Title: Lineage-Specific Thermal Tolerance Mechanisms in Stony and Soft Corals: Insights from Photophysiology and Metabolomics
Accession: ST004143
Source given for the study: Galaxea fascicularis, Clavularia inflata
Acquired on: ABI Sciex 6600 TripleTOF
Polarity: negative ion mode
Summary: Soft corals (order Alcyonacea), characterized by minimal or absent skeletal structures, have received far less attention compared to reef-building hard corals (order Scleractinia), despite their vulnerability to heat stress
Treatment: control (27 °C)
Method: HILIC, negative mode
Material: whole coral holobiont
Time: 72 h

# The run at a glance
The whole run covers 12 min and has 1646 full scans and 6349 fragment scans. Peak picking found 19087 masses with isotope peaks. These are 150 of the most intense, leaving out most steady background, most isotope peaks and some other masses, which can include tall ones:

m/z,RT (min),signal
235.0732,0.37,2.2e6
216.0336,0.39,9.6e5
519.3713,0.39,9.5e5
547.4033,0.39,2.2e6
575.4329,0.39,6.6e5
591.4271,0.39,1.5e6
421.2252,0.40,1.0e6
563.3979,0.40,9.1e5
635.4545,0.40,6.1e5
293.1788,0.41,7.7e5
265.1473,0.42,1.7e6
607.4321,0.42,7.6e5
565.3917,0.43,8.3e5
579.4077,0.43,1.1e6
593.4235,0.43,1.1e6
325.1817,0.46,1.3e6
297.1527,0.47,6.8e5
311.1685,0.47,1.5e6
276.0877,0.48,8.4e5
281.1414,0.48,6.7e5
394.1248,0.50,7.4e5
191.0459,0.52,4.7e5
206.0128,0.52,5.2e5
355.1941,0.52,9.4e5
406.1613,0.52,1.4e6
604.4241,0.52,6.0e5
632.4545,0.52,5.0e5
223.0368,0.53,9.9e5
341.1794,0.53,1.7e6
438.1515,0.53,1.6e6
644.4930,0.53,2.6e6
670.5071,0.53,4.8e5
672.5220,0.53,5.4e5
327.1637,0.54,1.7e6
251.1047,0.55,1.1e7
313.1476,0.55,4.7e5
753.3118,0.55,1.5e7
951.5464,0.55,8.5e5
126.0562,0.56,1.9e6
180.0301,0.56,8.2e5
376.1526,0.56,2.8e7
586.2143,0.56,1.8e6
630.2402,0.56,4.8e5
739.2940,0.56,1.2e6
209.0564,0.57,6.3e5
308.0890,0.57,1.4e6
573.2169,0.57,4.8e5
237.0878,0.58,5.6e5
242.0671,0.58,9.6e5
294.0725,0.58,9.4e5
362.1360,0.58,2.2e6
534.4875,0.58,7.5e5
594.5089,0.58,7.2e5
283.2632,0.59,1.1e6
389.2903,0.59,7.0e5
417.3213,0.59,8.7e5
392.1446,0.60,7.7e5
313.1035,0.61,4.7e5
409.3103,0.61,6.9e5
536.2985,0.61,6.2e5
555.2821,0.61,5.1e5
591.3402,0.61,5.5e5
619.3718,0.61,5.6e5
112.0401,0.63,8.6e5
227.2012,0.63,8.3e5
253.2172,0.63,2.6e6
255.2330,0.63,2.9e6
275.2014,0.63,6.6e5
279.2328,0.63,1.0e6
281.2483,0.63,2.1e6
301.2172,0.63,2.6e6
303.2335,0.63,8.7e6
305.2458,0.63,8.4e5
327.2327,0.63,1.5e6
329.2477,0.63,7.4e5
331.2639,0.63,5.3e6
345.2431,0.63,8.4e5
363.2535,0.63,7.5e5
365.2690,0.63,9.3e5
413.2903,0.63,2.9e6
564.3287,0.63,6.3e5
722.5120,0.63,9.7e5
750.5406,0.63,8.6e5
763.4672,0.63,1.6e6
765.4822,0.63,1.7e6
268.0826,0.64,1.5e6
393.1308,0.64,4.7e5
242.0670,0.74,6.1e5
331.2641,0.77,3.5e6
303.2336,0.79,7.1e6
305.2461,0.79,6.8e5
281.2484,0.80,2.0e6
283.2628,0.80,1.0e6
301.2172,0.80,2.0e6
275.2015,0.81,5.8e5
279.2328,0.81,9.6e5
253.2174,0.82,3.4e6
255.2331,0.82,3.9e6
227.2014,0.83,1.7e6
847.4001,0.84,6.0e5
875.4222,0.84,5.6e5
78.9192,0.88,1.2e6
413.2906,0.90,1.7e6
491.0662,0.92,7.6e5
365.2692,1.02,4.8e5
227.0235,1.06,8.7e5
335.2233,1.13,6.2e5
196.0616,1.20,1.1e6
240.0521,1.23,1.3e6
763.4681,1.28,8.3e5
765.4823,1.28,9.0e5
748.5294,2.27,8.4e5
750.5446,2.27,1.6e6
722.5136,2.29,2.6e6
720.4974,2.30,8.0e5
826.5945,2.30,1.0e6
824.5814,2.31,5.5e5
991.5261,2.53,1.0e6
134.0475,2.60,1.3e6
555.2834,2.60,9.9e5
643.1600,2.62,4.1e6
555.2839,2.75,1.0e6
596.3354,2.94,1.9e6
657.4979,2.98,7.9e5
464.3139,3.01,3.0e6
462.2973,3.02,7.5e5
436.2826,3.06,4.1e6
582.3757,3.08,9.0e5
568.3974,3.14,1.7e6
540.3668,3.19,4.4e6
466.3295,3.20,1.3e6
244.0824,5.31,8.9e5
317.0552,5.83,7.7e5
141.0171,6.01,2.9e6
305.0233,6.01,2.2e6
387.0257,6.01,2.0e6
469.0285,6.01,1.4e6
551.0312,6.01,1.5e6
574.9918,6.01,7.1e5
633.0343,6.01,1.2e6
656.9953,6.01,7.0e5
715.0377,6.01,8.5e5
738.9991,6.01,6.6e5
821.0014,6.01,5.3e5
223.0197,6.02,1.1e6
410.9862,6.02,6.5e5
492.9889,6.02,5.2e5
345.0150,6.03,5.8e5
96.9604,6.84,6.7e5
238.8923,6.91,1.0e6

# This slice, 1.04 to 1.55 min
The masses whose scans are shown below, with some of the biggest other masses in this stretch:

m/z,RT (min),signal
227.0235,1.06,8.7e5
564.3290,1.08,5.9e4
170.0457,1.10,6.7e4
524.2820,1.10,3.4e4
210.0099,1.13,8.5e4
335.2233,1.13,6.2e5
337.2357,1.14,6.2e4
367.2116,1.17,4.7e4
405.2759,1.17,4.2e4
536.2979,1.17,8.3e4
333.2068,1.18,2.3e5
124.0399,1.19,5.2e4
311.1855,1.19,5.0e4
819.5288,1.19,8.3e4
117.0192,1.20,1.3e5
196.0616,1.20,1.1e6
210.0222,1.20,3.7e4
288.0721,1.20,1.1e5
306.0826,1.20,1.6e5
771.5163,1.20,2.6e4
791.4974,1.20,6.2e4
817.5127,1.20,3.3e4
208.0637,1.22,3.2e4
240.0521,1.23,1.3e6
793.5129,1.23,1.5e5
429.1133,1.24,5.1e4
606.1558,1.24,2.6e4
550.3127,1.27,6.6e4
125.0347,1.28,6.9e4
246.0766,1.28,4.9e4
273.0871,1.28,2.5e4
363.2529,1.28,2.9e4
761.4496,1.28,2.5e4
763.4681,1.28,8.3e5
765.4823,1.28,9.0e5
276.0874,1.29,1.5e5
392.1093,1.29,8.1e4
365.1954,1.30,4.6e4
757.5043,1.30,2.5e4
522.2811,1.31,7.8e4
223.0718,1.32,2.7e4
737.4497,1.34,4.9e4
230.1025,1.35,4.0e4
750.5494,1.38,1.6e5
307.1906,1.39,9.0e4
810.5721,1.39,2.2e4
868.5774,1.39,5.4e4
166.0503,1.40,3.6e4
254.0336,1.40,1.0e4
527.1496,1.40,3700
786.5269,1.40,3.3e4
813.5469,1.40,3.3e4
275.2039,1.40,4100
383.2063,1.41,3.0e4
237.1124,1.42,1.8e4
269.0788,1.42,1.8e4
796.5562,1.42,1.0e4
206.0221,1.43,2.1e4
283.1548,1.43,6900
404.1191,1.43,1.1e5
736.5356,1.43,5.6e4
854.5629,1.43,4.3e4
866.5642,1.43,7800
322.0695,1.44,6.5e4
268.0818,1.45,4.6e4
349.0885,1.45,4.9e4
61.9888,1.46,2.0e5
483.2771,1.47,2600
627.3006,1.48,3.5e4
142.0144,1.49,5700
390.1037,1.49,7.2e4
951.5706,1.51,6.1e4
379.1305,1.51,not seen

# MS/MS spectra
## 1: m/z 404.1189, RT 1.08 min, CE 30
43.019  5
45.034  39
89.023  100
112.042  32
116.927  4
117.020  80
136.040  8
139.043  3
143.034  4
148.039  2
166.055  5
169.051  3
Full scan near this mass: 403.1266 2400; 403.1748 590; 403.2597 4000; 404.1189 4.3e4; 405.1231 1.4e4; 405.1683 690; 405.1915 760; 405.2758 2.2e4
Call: Best ion formula, uncertain: C16H22NO11-. Estimated probability 0.69.
Assigned peaks: 143.034 C6H7O4- | 136.040 C7H6NO2- | 117.020 C4H5O4- | 112.042 C5H6NO2- | 89.023 C3H5O3- | 45.034 C2H5O- | 43.019 C2H3O-

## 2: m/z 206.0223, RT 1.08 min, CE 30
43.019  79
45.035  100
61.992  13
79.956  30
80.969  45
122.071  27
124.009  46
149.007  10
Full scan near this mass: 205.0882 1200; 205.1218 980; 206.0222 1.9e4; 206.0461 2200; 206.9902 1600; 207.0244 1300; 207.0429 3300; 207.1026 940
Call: Best ion formula, uncertain: C7H9ClNO4-. Another ion of the same compound would help confirm this. Estimated probability 0.69.
Assigned peaks: 45.035 C2H5O- | 43.019 C2H3O-

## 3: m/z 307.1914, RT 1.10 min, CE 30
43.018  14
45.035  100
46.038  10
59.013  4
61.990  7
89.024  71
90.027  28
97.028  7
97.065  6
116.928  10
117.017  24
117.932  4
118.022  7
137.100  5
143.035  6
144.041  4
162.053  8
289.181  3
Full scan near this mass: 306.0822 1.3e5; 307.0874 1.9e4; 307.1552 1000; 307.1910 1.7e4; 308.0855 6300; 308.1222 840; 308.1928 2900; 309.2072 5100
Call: Best ion formula, uncertain: C18H27O4-. Estimated probability 0.53. The spectrum may be mixed.
Assigned peaks: 143.035 C6H7O4- | 97.065 C6H9O- | 97.028 C5H5O2- | 89.024 C3H5O3- | 45.035 C2H5O- | 43.018 C2H3O-

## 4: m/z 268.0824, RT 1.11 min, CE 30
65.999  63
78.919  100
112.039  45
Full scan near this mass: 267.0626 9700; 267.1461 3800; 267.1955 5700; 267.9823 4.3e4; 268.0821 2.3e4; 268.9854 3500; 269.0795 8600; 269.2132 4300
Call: Best ion formula, uncertain: C12H14NO6-. Another ion of the same compound would help confirm this. Estimated probability 0.53. The spectrum may be mixed.
Assigned peaks: 112.039 C5H6NO2- | 65.999 C3NO-

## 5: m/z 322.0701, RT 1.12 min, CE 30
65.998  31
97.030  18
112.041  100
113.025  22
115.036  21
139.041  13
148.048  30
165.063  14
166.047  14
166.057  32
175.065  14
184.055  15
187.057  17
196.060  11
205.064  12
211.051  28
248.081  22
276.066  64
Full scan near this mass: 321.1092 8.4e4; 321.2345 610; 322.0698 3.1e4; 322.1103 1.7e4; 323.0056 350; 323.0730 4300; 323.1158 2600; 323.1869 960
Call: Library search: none. Candidate ion formulas, none certain: C10H16N3O7S- 0.35. Losses from the precursor: CH2O2 to 276.066. Small ions: 113.025 C5H5O3-, 112.041 C5H6NO2-, 97.030 C5H5O2-. Possible markers: 113.025 (hexuronic acid or hexose fragment).

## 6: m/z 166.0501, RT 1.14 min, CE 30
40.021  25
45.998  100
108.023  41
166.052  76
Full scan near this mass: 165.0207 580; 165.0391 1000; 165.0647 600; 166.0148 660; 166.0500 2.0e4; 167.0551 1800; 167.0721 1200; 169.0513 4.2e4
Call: Best ion formula, uncertain: C8H8NO3-. Much of the strong signal is not assigned to this ion.

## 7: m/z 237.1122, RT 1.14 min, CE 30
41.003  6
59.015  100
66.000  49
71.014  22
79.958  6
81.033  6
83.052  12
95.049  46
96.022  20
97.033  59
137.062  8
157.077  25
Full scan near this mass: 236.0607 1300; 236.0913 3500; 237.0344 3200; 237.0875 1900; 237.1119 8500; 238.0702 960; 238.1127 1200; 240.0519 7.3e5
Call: Best ion formula, uncertain: C13H17O4-. This scan alone may not settle the call. Estimated probability 0.79.
Assigned peaks: 137.062 C8H9O2- | 95.049 C6H7O- | 81.033 C5H5O- | 71.014 C3H3O2- | 59.015 C2H3O2- | 41.003 C2HO-

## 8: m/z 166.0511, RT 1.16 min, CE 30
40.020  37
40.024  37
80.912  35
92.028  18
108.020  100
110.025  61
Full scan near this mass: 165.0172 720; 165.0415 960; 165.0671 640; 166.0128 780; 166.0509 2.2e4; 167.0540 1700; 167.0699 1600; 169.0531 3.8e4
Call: Best ion formula, uncertain: C8H8NO3-. Estimated probability 0.68.
Assigned peaks: 110.025 C5H4NO2- (loss of C3H4O) | 40.020 C2H2N-

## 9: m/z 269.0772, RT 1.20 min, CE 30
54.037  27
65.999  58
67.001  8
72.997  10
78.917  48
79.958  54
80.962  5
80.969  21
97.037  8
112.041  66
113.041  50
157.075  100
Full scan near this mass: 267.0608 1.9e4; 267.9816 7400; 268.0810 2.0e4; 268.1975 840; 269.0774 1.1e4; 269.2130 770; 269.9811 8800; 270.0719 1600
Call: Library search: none. Candidate ion formulas, none certain: C11H13N2O6- 0.53. Under C11H13N2O6-: fragment formulas: 113.041 C9H5-, 112.041 C5H6NO2-, 65.999 C3NO-. Losses from the precursor: C8H13NO5 to 65.999.

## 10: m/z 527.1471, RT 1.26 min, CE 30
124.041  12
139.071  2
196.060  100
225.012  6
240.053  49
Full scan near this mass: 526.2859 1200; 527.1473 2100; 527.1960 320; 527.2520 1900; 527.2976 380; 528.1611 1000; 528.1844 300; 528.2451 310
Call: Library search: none. Candidate ion formulas, none certain: C22H27N2O13- 0.09. The spectrum may be mixed.

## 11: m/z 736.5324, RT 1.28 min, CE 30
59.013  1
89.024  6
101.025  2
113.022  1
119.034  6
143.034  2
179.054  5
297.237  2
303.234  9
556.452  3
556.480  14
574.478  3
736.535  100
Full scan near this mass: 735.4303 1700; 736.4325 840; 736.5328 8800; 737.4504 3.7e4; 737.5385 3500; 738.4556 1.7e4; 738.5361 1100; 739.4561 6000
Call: Likely the lipid HexCer 36:4;O3 (C42H75NO9, [M-H]-). Estimated probability 0.78.
Assigned peaks: 736.535 C42H74NO9- precursor | 574.478 C36H64NO4- | 303.234 C20H31O2- | 143.034 C6H7O4- | 119.034 C4H7O4- | 101.025 C4H5O3- | 89.024 C3H5O3- | 59.013 C2H3O2-

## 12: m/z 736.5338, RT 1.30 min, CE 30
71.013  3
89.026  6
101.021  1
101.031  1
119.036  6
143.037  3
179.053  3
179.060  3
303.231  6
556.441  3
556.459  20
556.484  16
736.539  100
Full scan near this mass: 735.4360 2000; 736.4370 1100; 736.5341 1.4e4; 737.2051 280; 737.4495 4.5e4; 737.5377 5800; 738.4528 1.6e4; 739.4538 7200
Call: A weak lead: HexCer 36:4;O3, C42H75NO9, [M-H]-. Estimated probability 0.56.
Assigned peaks: 736.539 C42H74NO9- precursor | 556.484 C40H62N- | 556.459 C32H62NO6- | 556.441 C35H58NO4- | 303.231 C20H31O2- | 119.036 C4H7O4- | 71.013 C3H3O2-

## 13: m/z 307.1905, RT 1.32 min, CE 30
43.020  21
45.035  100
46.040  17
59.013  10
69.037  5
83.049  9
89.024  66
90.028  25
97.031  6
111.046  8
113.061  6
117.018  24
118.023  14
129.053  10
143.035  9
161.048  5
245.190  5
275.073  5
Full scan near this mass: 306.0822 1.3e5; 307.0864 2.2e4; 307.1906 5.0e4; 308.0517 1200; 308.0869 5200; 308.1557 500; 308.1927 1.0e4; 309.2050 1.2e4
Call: Best ion formula, uncertain: C18H27O4-. Estimated probability 0.53.
Assigned peaks: 245.190 C17H25O- (loss of CH2O3) | 143.035 C6H7O4- | 117.018 C4H5O4- | 113.061 C6H9O2- | 111.046 C6H7O2- | 89.024 C3H5O3- | 83.049 C5H7O- | 59.013 C2H3O2- | 45.035 C2H5O- | 43.020 C2H3O-

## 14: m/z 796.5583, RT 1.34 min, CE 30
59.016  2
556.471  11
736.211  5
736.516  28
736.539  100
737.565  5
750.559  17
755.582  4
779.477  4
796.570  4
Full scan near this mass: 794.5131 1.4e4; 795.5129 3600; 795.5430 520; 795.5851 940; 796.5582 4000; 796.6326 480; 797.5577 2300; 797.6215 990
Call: Appears at about the same time as scan 11, and the two masses fit one molecule, C42H75NO9, as [M-H]- there and [M+CH3COO]- here. That would make the ion C44H78NO11-.
Assigned peaks: 736.539 C42H74NO9- (loss of C2H4O2) | 556.471 C36H62NO3-

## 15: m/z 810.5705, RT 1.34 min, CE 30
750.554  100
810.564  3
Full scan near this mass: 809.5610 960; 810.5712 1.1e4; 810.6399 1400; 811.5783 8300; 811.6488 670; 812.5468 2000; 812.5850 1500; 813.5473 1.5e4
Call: C45H80NO11-; most likely C43H77NO9 as [M+CH3COO]-. No structure assigned. Estimated probability 0.79.
Assigned peaks: 810.564 C45H80NO11- precursor | 750.554 C43H76NO9- (loss of C2H4O2)

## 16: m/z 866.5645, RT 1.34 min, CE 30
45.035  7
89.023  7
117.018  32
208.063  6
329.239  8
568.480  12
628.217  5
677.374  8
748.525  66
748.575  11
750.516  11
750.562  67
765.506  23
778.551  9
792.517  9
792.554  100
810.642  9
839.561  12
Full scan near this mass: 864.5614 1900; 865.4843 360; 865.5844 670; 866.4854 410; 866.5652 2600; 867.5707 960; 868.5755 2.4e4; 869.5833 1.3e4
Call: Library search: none. No confident formula. Small ions: 89.023 C3H5O3-, 45.035 C2H5O-.

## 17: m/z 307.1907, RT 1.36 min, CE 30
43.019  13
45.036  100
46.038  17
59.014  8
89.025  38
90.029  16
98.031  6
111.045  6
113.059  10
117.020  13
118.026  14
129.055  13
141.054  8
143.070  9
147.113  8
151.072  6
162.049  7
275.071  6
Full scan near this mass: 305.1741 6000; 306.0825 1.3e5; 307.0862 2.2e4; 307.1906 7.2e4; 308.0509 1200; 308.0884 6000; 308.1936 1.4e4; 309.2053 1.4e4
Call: Best ion formula, uncertain: C18H27O4-. Estimated probability 0.53.
Assigned peaks: 143.070 C7H11O3- | 141.054 C7H9O3- | 129.055 C6H9O3- | 117.020 C4H5O4- | 113.059 C6H9O2- | 111.045 C6H7O2- | 89.025 C3H5O3- | 59.014 C2H3O2- | 45.036 C2H5O- | 43.019 C2H3O-

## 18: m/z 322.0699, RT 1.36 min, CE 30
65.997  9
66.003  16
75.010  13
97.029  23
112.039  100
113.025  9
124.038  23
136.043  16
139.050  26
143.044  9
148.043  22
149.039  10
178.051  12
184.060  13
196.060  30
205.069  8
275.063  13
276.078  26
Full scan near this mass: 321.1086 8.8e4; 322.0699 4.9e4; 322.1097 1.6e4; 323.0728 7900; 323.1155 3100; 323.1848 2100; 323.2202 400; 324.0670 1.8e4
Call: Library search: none. Candidate ion formulas, none certain: C10H16N3O7S- 0.14. Small ions: 113.025 C5H5O3-, 75.010 C2H3O3-.

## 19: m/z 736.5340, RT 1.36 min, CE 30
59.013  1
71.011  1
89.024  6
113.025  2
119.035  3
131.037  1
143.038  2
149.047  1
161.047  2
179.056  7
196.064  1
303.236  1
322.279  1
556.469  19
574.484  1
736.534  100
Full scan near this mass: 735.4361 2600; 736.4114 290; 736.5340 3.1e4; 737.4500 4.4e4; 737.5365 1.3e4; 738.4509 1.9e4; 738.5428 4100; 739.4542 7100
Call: Best ion formula, uncertain: C42H74NO9-. Estimated probability 0.58.
Assigned peaks: 736.534 C42H74NO9- precursor | 574.484 C36H64NO4- | 556.469 C36H62NO3- | 179.056 C6H11O6- | 161.047 C6H9O5- | 119.035 C4H7O4- | 113.025 C5H5O3- | 89.024 C3H5O3- | 59.013 C2H3O2-

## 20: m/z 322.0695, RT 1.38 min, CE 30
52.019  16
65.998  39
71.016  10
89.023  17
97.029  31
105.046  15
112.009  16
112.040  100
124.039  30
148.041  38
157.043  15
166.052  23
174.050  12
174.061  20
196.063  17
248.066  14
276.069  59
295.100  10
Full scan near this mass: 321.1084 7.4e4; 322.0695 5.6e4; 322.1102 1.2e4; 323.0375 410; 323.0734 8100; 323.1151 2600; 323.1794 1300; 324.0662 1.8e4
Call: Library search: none. No confident formula. Small ions: 89.023 C3H5O3-, 52.019 C3H2N-. Possible markers: 89.023 (lactate).

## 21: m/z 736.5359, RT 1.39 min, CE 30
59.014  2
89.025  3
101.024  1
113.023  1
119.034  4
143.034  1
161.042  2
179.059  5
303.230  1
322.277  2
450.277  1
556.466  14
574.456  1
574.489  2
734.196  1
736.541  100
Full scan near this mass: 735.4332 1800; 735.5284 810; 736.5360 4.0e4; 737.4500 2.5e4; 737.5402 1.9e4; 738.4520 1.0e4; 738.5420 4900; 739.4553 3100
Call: Best ion formula, uncertain: C42H74NO9-. Estimated probability 0.84. Class: Sphingolipids.
Assigned peaks: 736.541 C42H74NO9- precursor | 574.489 C36H64NO4- | 574.456 C39H60NO2- | 322.277 C20H36NO2- | 303.230 C20H31O2- | 143.034 C6H7O4- | 119.034 C4H7O4- | 113.023 C5H5O3- | 101.024 C4H5O3- | 89.025 C3H5O3- | 59.014 C2H3O2-

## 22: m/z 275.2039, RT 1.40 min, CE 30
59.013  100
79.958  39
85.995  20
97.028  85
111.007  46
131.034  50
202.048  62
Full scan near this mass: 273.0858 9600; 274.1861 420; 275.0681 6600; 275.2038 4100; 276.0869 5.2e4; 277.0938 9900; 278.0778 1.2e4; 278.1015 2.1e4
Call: Best ion formula, uncertain: C18H27O2-. This scan alone may not settle the call. Much of the strong signal is not assigned to this ion. The spectrum may be mixed.

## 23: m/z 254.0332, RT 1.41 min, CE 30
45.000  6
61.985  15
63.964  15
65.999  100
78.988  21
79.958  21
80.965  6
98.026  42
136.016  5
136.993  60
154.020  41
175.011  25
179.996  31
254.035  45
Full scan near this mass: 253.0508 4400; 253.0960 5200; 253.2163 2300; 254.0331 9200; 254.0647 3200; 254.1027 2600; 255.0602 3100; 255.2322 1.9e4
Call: Best ion formula, uncertain: C7H12NO7S-. Estimated probability 0.84.
Assigned peaks: 254.035 C7H12NO7S- precursor | 179.996 C4H6NO5S- (loss of C3H6O2) | 98.026 C4H4NO2- | 80.965 HO3S- | 65.999 C3NO-

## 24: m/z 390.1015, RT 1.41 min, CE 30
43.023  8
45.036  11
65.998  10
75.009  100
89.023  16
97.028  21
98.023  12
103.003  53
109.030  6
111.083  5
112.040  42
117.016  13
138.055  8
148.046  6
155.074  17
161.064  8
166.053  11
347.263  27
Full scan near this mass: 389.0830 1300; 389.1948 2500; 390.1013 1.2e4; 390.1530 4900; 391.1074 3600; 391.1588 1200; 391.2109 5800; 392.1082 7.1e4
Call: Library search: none. No confident formula. Small ions: 111.083 C7H11O-, 103.003 C3H3O4-, 89.023 C3H5O3-, 75.009 C2H3O3-, 45.036 C2H5O-. Possible markers: 89.023 (lactate).

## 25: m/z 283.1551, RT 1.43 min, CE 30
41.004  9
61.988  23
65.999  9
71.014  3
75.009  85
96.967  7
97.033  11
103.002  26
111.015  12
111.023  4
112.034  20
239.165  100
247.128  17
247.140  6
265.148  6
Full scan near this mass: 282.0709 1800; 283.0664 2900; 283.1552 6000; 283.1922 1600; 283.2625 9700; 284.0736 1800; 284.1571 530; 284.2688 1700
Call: Composition C15H23O5-; not identified further. Estimated probability 0.95.
Assigned peaks: 239.165 C14H23O3- (loss of CO2) | 103.002 C3H3O4- | 75.009 C2H3O3- | 41.004 C2HO-

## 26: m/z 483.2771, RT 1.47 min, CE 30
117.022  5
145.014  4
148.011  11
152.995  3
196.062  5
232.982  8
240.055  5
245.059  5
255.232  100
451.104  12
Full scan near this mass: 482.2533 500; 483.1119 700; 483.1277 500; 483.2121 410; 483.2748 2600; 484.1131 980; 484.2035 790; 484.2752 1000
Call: A weak lead: LPG 16:0, C22H45O9P, [M-H]-. This scan alone may not settle the call. Estimated probability 0.69.
Assigned peaks: 255.232 C16H31O2-

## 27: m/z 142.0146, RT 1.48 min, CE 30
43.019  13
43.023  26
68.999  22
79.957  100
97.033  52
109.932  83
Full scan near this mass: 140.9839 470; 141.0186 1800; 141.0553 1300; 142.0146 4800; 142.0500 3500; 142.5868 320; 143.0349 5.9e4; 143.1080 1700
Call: Best ion formula, uncertain: C5H4NO4-. This scan alone may not settle the call. Much of the strong signal is not assigned to this ion.

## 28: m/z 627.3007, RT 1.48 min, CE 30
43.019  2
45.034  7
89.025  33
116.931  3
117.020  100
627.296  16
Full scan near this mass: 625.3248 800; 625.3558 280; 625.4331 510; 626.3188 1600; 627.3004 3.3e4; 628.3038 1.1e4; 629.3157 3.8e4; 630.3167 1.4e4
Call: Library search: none. Candidate ion formulas, none certain: C31H47O13- 0.69. The first would be C31H48O13 as [M-H]-. Under C31H47O13-: fragments: 117.020 C4H5O4-, 89.025 C3H5O3-, 45.034 C2H5O-.

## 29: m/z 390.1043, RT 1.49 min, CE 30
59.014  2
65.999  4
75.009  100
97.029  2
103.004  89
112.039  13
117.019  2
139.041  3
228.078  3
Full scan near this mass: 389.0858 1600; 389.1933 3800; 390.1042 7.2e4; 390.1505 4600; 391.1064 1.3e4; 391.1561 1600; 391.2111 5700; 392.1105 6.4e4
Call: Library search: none. Candidate ion formulas, none certain: C15H20NO11- 0.62. The first would be C15H21NO11 as [M-H]-. Under C15H20NO11-: assigned ions: 112.039 C5H6NO2-, 103.004 C3H3O4-, 75.009 C2H3O3-.

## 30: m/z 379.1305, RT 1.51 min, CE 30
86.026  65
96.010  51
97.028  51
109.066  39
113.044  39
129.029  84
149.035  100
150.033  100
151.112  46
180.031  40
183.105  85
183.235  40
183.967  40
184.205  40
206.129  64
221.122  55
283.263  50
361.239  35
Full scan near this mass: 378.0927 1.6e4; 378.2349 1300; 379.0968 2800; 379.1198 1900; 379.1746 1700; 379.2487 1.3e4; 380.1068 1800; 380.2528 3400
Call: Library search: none. No confident formula. Small ions: 96.010 C4H2NO2-.

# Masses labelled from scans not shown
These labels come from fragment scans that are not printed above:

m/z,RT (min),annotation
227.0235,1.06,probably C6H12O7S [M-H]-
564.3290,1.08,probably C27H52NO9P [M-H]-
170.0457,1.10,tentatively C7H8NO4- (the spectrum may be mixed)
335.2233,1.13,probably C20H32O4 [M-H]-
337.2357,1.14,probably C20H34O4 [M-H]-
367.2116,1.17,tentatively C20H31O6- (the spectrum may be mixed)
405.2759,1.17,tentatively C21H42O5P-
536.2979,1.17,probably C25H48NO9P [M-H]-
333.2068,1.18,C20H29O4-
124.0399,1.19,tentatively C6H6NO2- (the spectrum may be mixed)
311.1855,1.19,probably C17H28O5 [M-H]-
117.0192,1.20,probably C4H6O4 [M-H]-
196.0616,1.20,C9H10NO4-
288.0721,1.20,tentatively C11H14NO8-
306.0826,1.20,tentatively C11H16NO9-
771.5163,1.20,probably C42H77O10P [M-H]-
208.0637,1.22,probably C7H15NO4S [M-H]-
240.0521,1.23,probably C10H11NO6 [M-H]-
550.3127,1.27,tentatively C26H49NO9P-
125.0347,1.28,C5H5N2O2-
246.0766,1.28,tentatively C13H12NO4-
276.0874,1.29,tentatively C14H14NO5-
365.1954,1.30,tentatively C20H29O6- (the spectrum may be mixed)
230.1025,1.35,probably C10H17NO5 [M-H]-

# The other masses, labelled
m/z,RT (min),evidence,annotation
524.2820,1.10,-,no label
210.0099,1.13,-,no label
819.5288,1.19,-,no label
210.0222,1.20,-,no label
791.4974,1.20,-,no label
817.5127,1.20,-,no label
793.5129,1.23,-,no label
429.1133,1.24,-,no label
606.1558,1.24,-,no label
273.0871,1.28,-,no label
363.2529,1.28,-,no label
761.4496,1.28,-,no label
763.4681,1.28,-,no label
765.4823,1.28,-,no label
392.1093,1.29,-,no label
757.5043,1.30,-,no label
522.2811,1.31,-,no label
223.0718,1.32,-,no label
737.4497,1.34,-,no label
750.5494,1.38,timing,probably [M-H]- of the molecule that gives 810.5721 (C43H77NO9)
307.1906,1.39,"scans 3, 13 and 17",tentatively C18H27O4- (the spectrum may be mixed)
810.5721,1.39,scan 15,probably C43H77NO9 [M+CH3COO]-
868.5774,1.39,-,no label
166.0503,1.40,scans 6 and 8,tentatively C8H8NO3- (the spectrum may be mixed)
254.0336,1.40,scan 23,tentatively C7H12NO7S-
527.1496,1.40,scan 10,no label
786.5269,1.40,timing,probably [M+Cl]- of the molecule that gives 810.5721 (C43H77NO9)
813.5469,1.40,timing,probably [M+NO3]- of the molecule that gives 810.5721 (C43H77NO9)
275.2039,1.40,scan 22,tentatively C18H27O2- (the spectrum may be mixed)
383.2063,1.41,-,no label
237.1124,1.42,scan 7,tentatively C13H17O4-
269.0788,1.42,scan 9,no label
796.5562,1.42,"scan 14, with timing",probably [M+CH3COO]- of the molecule that gives 736.5356 (likely HexCer 36:4;O3)
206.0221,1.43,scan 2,tentatively C7H9ClNO4-
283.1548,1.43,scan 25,C15H23O5-
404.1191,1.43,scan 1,tentatively C16H22NO11-
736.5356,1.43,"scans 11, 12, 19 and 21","likely HexCer 36:4;O3, C42H75NO9 [M-H]-"
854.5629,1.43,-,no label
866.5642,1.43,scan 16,no label
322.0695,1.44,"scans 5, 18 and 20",no label
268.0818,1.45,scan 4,tentatively C12H14NO6- (the spectrum may be mixed)
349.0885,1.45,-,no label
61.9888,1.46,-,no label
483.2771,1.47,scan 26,"tentatively LPG 16:0, C22H45O9P [M-H]-"
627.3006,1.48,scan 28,no label
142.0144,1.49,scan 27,tentatively C5H4NO4- (the spectrum may be mixed)
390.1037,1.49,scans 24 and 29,no label
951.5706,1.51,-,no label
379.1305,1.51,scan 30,no label

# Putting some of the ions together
- At 1.39 min, 4 masses probably come from one molecule, C43H77NO9: 810.5721 [M+CH3COO]-, 750.5494 [M-H]-, 786.5269 [M+Cl]- and 813.5469 [M+NO3]-.
- At 1.43 min, 2 masses probably come from one molecule, likely HexCer 36:4;O3 (C42H75NO9): 736.5356 [M-H]- and 796.5562 [M+CH3COO]-.